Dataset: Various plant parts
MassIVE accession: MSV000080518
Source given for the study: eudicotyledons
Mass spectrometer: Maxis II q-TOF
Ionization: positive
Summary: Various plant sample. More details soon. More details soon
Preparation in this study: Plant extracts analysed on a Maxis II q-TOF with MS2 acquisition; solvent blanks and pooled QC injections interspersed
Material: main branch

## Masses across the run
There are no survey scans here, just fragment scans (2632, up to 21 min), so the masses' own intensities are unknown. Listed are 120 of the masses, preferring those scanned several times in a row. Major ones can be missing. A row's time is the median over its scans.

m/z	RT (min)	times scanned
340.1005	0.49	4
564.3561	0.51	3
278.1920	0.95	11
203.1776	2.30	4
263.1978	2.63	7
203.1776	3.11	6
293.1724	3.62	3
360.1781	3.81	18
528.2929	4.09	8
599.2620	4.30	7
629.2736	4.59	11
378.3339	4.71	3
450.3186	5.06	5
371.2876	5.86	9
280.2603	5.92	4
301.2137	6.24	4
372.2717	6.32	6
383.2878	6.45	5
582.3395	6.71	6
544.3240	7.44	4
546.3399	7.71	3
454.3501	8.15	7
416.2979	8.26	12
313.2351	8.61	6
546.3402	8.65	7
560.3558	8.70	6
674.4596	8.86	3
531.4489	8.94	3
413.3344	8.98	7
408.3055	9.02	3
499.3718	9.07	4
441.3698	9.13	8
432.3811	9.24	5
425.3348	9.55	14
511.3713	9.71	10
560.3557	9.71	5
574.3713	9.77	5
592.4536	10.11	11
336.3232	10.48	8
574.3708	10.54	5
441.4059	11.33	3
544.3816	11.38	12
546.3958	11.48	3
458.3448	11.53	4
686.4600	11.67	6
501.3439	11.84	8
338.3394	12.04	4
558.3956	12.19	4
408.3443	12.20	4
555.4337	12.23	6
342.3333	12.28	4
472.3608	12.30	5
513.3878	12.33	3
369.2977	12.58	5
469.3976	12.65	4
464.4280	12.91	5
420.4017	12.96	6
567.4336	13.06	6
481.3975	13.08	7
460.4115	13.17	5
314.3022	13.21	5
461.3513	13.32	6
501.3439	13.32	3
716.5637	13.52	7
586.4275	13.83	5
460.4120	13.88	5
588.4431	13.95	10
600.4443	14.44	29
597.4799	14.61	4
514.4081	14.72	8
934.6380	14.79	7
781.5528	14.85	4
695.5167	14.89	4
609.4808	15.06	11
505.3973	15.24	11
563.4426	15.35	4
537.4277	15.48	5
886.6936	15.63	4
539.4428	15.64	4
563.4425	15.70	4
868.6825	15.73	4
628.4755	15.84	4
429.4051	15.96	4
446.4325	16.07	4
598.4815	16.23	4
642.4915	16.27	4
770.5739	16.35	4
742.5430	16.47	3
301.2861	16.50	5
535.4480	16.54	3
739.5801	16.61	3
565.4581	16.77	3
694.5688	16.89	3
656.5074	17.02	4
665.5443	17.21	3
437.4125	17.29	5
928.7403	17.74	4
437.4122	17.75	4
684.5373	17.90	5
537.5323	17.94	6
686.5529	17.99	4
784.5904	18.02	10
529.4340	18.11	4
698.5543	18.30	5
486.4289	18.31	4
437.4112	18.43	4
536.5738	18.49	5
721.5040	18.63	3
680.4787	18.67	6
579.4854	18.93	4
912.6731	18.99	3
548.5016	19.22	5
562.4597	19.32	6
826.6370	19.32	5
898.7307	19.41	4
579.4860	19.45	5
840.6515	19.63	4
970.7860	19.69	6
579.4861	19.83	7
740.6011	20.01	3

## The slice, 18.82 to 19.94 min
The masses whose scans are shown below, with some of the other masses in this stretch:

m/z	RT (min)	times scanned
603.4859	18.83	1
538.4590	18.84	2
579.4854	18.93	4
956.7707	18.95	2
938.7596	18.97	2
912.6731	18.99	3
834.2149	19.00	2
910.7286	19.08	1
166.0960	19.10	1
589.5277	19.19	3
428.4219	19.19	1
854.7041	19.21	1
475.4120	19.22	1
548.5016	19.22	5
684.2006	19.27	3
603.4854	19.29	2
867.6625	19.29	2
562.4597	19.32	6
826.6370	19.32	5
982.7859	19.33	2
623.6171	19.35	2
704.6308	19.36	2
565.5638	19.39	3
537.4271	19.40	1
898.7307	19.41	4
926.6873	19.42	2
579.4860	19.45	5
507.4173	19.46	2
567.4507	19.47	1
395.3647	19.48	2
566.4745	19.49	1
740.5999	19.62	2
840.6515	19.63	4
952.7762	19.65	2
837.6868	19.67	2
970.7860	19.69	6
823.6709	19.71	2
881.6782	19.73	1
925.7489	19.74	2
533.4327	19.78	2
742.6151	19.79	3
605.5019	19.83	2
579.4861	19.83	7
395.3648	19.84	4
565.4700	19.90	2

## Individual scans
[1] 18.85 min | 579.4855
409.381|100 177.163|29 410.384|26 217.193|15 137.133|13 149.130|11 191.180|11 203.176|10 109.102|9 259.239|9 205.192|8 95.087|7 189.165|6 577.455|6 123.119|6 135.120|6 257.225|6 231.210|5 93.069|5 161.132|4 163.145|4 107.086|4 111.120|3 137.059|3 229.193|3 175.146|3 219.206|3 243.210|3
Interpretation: Tentative composition C38H63N2O2+. Another ion of the same compound would help confirm this. Confidence 0.71.
Fragment ions: 93.069 C7H9+; 109.102 C8H13+; 137.133 C10H17+; 149.130 C11H17+; 161.132 C12H17+; 163.145 C7H19N2O2+; 177.163 C13H21+; 189.165 C14H21+; 191.180 C14H23+; 203.176 C10H23N2O2+; 205.192 C10H25N2O2+; 217.193 C16H25+; 231.210 C17H27+; 257.225 C19H29+

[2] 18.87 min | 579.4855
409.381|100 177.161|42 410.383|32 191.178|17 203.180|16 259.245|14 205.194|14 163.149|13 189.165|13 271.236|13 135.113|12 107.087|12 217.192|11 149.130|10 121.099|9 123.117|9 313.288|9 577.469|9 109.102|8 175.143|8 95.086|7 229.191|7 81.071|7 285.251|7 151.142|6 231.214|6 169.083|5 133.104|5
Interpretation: Tentative composition C38H63N2O2+. Another ion of the same compound would help confirm this. Confidence 0.71.
Fragment ions: 81.071 C6H9+; 95.086 C7H11+; 107.087 C8H11+; 109.102 C8H13+; 121.099 C9H13+; 123.117 C9H15+; 135.113 C5H15N2O2+; 149.130 C6H17N2O2+; 163.149 C12H19+; 175.143 C8H19N2O2+; 189.165 C14H21+; 191.178 C14H23+; 203.180 C15H23+; 205.194 C15H25+; 217.192 C11H25N2O2+; 229.191 C12H25N2O2+; 271.236 C15H31N2O2+; 285.251 C16H33N2O2+

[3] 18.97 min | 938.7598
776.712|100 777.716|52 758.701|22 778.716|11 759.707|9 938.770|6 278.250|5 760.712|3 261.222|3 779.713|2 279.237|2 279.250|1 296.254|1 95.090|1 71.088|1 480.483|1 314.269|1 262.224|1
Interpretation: Mass differences fit C6H10O5 to 776.712, C6H12O6 to 758.701. No confident formula. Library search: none.

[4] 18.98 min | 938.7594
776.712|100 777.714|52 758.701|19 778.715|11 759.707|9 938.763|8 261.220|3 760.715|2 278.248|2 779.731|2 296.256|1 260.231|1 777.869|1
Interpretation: Mass differences fit C6H10O5 to 776.712, C6H12O6 to 758.701. No confident formula. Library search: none.

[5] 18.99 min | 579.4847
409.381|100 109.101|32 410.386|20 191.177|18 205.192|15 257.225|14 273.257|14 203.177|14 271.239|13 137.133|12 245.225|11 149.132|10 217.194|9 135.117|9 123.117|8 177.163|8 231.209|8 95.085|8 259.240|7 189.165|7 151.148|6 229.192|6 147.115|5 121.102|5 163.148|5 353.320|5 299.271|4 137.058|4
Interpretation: Low-mass fragments fit 137.133 C10H17+, 135.117 C10H15+, 121.102 C9H13+. Candidate ion formulas, none certain: C38H63N2O2+ 0.10. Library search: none.

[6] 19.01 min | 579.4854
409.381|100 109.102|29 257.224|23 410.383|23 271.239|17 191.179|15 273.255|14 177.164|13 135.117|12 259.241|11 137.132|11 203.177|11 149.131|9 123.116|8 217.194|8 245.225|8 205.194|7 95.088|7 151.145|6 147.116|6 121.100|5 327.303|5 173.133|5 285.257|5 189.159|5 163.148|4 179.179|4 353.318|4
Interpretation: Low-mass fragments fit 109.102 C8H13+. Candidate ion formulas, none certain: C38H63N2O2+ 0.11. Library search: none.

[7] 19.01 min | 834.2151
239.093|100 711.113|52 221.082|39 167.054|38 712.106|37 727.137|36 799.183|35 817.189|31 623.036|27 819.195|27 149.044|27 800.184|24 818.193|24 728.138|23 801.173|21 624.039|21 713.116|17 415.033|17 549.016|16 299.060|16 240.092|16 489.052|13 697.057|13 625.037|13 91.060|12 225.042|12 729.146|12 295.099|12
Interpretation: Mass differences fit NH3 to 817.189, H2O + NH3 to 799.183. No confident formula. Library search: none.

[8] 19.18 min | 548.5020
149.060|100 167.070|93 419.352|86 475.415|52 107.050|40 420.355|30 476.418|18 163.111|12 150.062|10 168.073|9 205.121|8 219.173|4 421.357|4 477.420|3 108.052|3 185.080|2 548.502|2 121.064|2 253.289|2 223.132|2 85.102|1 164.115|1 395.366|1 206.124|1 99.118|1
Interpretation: Likely Irganox 1076, CCCCCCCCCCCCCCCCCCOC(=O)CCc1cc(C(C)(C)C)c(O)c(C(C)(C)C)c1 or a close isomer (C35H62O3, [M+NH4]+). Confidence 0.71. Likely class: Fatty Acyls.
Fragment ions: 107.050 C7H7O+; 149.060 C9H9O2+; 163.111 C11H15O+; 167.070 C9H11O3+; 205.121 C13H17O2+; 219.173 C15H23O+; 419.352 C27H47O3+; 475.415 C31H55O3+ (loss of C4H11N); 548.502 C35H66NO3+ precursor

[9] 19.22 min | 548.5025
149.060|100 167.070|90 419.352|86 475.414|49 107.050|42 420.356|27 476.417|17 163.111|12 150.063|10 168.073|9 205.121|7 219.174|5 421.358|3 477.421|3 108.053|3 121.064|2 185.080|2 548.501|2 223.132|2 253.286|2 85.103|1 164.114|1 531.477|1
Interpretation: Likely Irganox 1076, CCCCCCCCCCCCCCCCCCOC(=O)CCc1cc(C(C)(C)C)c(O)c(C(C)(C)C)c1 or a close isomer (C35H62O3, [M+NH4]+). Confidence 0.72. Likely class: Fatty Acyls.
Fragment ions: 107.050 C7H7O+; 149.060 C9H9O2+; 163.111 C11H15O+; 167.070 C9H11O3+; 205.121 C13H17O2+; 219.174 C15H23O+; 419.352 C27H47O3+; 475.414 C31H55O3+ (loss of C4H11N); 548.501 C35H66NO3+ precursor

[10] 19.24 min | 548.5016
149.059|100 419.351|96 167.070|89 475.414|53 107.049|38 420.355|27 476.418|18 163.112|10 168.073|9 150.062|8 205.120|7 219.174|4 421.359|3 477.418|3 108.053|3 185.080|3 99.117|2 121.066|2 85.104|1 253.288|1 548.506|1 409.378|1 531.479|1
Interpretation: Likely Irganox 1076, CCCCCCCCCCCCCCCCCCOC(=O)CCc1cc(C(C)(C)C)c(O)c(C(C)(C)C)c1 or a close isomer (C35H62O3, [M+NH4]+). Confidence 0.72. Likely class: Fatty Acyls.
Fragment ions: 107.049 C7H7O+; 149.059 C9H9O2+; 163.112 C11H15O+; 167.070 C9H11O3+; 205.120 C13H17O2+; 419.351 C27H47O3+; 475.414 C31H55O3+ (loss of C4H11N); 548.506 C35H66NO3+ precursor

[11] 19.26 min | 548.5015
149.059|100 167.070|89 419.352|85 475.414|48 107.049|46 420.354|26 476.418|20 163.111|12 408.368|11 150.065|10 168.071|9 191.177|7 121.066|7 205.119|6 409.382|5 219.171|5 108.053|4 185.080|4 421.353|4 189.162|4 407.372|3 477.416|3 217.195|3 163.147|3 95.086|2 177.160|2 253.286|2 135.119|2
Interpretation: Likely Irganox 1076, CCCCCCCCCCCCCCCCCCOC(=O)CCc1cc(C(C)(C)C)c(O)c(C(C)(C)C)c1 or a close isomer (C35H62O3, [M+NH4]+). Confidence 0.70. Likely class: Fatty Acyls.
Fragment ions: 107.049 C7H7O+; 121.066 C8H9O+; 149.059 C9H9O2+; 163.111 C11H15O+; 167.070 C9H11O3+; 191.177 C14H23+; 419.352 C27H47O3+; 475.414 C31H55O3+ (loss of C4H11N)

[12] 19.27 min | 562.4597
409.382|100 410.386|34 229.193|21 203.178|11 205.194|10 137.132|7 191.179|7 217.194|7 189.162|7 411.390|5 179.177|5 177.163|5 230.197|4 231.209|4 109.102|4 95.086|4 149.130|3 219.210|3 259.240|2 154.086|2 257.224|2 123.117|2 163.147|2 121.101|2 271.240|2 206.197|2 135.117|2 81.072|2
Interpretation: Tentative composition C38H60NO2+. Confidence 0.81. Likely class: Prenol lipids.
Fragment ions: 137.132 C10H17+; 177.163 C13H21+; 179.177 C13H23+; 189.162 C14H21+; 191.179 C14H23+; 203.178 C15H23+; 205.194 C15H25+; 217.194 C16H25+; 229.193 C17H25+; 409.382 C30H49+

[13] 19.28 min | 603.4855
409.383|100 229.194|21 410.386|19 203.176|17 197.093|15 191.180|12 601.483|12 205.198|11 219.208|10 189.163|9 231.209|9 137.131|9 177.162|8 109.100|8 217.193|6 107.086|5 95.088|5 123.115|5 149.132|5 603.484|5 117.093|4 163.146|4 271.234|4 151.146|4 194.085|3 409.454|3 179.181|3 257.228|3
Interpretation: Tentative composition C40H63N2O2+. Another ion of the same compound would help confirm this. Confidence 0.76.
Fragment ions: 107.086 C8H11+; 109.100 C8H13+; 117.093 C6H13O2+; 123.115 C9H15+; 137.131 C10H17+; 149.132 C11H17+; 163.146 C12H19+; 177.162 C13H21+; 189.163 C14H21+; 191.180 C14H23+; 203.176 C10H23N2O2+; 219.208 C11H27N2O2+; 229.194 C17H25+; 409.383 C30H49+; 603.484 C40H63N2O2+ precursor

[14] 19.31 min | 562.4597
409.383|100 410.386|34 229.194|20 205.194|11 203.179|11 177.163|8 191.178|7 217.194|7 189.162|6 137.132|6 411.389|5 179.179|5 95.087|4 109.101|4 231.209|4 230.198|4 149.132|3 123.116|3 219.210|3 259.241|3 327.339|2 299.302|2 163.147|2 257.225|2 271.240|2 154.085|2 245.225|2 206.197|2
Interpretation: Tentative composition C38H60NO2+. Confidence 0.81. Likely class: Prenol lipids.
Fragment ions: 95.087 C7H11+; 109.101 C8H13+; 137.132 C10H17+; 177.163 C13H21+; 179.179 C13H23+; 189.162 C14H21+; 191.178 C14H23+; 203.179 C15H23+; 205.194 C15H25+; 217.194 C16H25+; 229.194 C17H25+; 409.383 C30H49+

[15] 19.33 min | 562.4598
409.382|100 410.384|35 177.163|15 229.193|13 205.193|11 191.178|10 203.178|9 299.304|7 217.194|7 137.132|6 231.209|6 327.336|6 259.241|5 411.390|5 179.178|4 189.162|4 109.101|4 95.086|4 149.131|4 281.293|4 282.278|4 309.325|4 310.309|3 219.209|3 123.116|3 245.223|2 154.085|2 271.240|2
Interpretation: Tentative composition C38H60NO2+. This scan alone may not settle the call. Confidence 0.79.
Fragment ions: 95.086 C7H11+; 109.101 C8H13+; 137.132 C10H17+; 177.163 C13H21+; 179.178 C13H23+; 189.162 C14H21+; 191.178 C14H23+; 203.178 C15H23+; 205.193 C15H25+; 217.194 C16H25+; 229.193 C17H25+; 231.209 C17H27+; 259.241 C19H31+; 409.382 C30H49+

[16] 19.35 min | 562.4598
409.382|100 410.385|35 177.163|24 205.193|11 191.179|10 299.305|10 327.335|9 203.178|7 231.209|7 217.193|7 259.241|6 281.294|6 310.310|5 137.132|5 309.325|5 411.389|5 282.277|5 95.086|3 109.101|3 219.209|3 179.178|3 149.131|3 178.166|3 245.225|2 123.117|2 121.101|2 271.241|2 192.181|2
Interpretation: Tentative composition C38H60NO2+. This scan alone may not settle the call. Confidence 0.79.
Fragment ions: 137.132 C10H17+; 177.163 C13H21+; 191.179 C14H23+; 203.178 C15H23+; 205.193 C15H25+; 217.193 C16H25+; 231.209 C17H27+; 259.241 C19H31+; 282.277 C18H36NO+; 310.310 C20H40NO+; 409.382 C30H49+

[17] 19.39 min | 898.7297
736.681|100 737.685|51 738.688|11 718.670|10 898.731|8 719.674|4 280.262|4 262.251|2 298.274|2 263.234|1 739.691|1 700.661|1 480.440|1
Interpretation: A weak lead: HexCer 46:2;O4, C52H99NO10, [M+H]+. Confidence 0.50.
Fragment ions: 718.670 C46H88NO4+; 736.681 C46H90NO5+; 737.685 C50H89O3+; 898.731 C52H100NO10+ precursor

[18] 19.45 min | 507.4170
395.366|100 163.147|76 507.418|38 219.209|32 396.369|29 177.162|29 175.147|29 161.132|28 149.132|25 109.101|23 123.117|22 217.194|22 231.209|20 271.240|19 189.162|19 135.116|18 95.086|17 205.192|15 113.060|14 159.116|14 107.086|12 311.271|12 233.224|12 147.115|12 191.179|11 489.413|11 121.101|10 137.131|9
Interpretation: Tentative composition C33H56NaO2+. Another ion of the same compound would help confirm this. Confidence 0.72.
Fragment ions: 95.086 C7H11+; 107.086 C8H11+; 109.101 C8H13+; 113.060 C6H9O2+; 121.101 C9H13+; 123.117 C9H15+; 149.132 C11H17+; 159.116 C12H15+; 163.147 C12H19+; 191.179 C14H23+; 507.418 C33H56NaO2+ precursor

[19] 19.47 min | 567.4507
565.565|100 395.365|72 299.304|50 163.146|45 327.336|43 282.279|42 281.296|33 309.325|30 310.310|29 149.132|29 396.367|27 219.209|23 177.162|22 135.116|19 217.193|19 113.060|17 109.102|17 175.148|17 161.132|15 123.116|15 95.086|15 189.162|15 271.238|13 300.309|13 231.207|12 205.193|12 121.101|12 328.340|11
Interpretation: Low-mass fragments fit 109.102 C8H13+, 95.086 C7H11+. No confident formula. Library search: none.

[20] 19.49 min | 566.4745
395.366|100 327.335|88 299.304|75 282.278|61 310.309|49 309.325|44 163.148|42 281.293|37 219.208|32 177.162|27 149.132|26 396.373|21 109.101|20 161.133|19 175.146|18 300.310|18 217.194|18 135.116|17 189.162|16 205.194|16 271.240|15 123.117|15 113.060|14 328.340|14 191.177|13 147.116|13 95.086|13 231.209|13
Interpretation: Low-mass fragments fit 123.117 C9H15+. No confident formula. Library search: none.

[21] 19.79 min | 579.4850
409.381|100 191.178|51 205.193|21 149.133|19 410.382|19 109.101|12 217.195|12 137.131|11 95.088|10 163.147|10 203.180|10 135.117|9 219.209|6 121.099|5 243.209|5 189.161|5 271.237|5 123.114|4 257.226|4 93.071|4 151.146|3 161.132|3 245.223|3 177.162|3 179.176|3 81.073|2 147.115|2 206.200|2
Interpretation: Low-mass fragments fit 135.117 C10H15+. Candidate ion formulas, none certain: C38H63N2O2+ 0.09. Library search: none.

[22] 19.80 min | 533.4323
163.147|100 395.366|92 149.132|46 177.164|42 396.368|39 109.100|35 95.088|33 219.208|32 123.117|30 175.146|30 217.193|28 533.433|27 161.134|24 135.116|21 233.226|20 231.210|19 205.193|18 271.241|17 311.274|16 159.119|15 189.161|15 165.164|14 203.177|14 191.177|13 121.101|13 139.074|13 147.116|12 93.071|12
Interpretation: Tentative composition C32H62KO3+. Another ion of the same compound would help confirm this. Confidence 0.54.
Fragment ions: 93.071 C7H9+; 109.100 C8H13+; 121.101 C9H13+; 123.117 C9H15+; 135.116 C10H15+; 139.074 C8H11O2+; 147.116 C11H15+; 149.132 C11H17+; 161.134 C12H17+; 163.147 C12H19+; 165.164 C12H21+; 175.146 C13H19+; 177.164 C13H21+; 189.161 C14H21+; 191.177 C14H23+; 203.177 C15H23+; 205.193 C15H25+; 217.193 C16H25+; 219.208 C16H27+; 231.210 C17H27+; 233.226 C17H29+; 271.241 C20H31+; 533.433 C32H62KO3+ precursor

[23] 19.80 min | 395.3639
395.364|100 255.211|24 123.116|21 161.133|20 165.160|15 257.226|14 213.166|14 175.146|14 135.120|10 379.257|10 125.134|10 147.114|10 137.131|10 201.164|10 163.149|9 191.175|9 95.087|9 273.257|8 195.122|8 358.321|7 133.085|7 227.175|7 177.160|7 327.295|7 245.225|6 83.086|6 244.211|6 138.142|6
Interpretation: Tentative composition C29H47+. Confidence 0.68.
Fragment ions: 83.086 C6H11+; 95.087 C7H11+; 123.116 C9H15+; 125.134 C9H17+; 137.131 C10H17+; 161.133 C12H17+; 163.149 C12H19+; 175.146 C13H19+; 201.164 C15H21+; 245.225 C18H29+; 255.211 C19H27+; 257.226 C19H29+; 273.257 C20H33+; 395.364 C29H47+ precursor

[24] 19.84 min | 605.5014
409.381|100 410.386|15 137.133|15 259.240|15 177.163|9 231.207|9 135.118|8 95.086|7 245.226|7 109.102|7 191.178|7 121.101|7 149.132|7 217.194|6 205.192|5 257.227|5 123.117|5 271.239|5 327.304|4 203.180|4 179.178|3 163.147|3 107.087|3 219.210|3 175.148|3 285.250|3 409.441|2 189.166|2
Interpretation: Low-mass fragments fit 137.133 C10H17+, 135.118 C10H15+, 109.102 C8H13+, 95.086 C7H11+. Candidate ion formulas, none certain: C40H65N2O2+ 0.12. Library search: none.

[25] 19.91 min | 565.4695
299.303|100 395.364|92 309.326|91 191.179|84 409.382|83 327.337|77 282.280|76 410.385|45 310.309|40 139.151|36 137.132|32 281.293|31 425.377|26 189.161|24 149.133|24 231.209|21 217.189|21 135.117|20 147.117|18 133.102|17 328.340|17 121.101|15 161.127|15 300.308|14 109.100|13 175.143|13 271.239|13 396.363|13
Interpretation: Low-mass fragments fit 149.133 C11H17+, 135.117 C10H15+. No confident formula. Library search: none.

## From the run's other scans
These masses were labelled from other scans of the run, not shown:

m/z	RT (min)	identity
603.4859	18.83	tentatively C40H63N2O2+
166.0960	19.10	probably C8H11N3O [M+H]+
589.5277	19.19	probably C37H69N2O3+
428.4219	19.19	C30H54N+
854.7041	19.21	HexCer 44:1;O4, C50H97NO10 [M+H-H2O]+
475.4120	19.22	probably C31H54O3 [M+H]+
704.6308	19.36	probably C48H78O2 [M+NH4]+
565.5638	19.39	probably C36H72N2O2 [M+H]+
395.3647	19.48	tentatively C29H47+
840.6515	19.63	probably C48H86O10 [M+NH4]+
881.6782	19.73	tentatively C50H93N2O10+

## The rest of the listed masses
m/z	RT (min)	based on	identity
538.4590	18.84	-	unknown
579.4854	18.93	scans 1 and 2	tentatively C38H63N2O2+
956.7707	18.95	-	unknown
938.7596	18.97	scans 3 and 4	unknown
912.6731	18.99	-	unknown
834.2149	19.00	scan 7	unknown
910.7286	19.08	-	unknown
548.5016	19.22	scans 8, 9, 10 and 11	likely Irganox 1076 or an isomer, C35H62O3 [M+NH4]+, usually a lab contaminant
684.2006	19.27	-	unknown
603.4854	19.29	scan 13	tentatively C40H63N2O2+
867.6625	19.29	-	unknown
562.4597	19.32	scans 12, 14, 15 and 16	tentatively C38H60NO2+
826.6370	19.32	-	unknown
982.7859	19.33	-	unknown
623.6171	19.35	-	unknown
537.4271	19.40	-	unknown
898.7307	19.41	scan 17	tentatively HexCer 46:2;O4, C52H99NO10 [M+H]+
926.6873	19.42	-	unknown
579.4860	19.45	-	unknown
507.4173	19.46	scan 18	tentatively C33H56NaO2+
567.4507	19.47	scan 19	unknown
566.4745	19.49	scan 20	unknown
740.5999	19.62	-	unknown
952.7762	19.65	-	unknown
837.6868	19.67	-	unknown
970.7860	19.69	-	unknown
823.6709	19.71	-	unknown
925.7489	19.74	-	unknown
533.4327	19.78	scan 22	tentatively C32H62KO3+
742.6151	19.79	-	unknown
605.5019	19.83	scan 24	unknown
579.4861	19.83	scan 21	unknown
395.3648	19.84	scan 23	tentatively C29H47+
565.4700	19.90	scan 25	unknown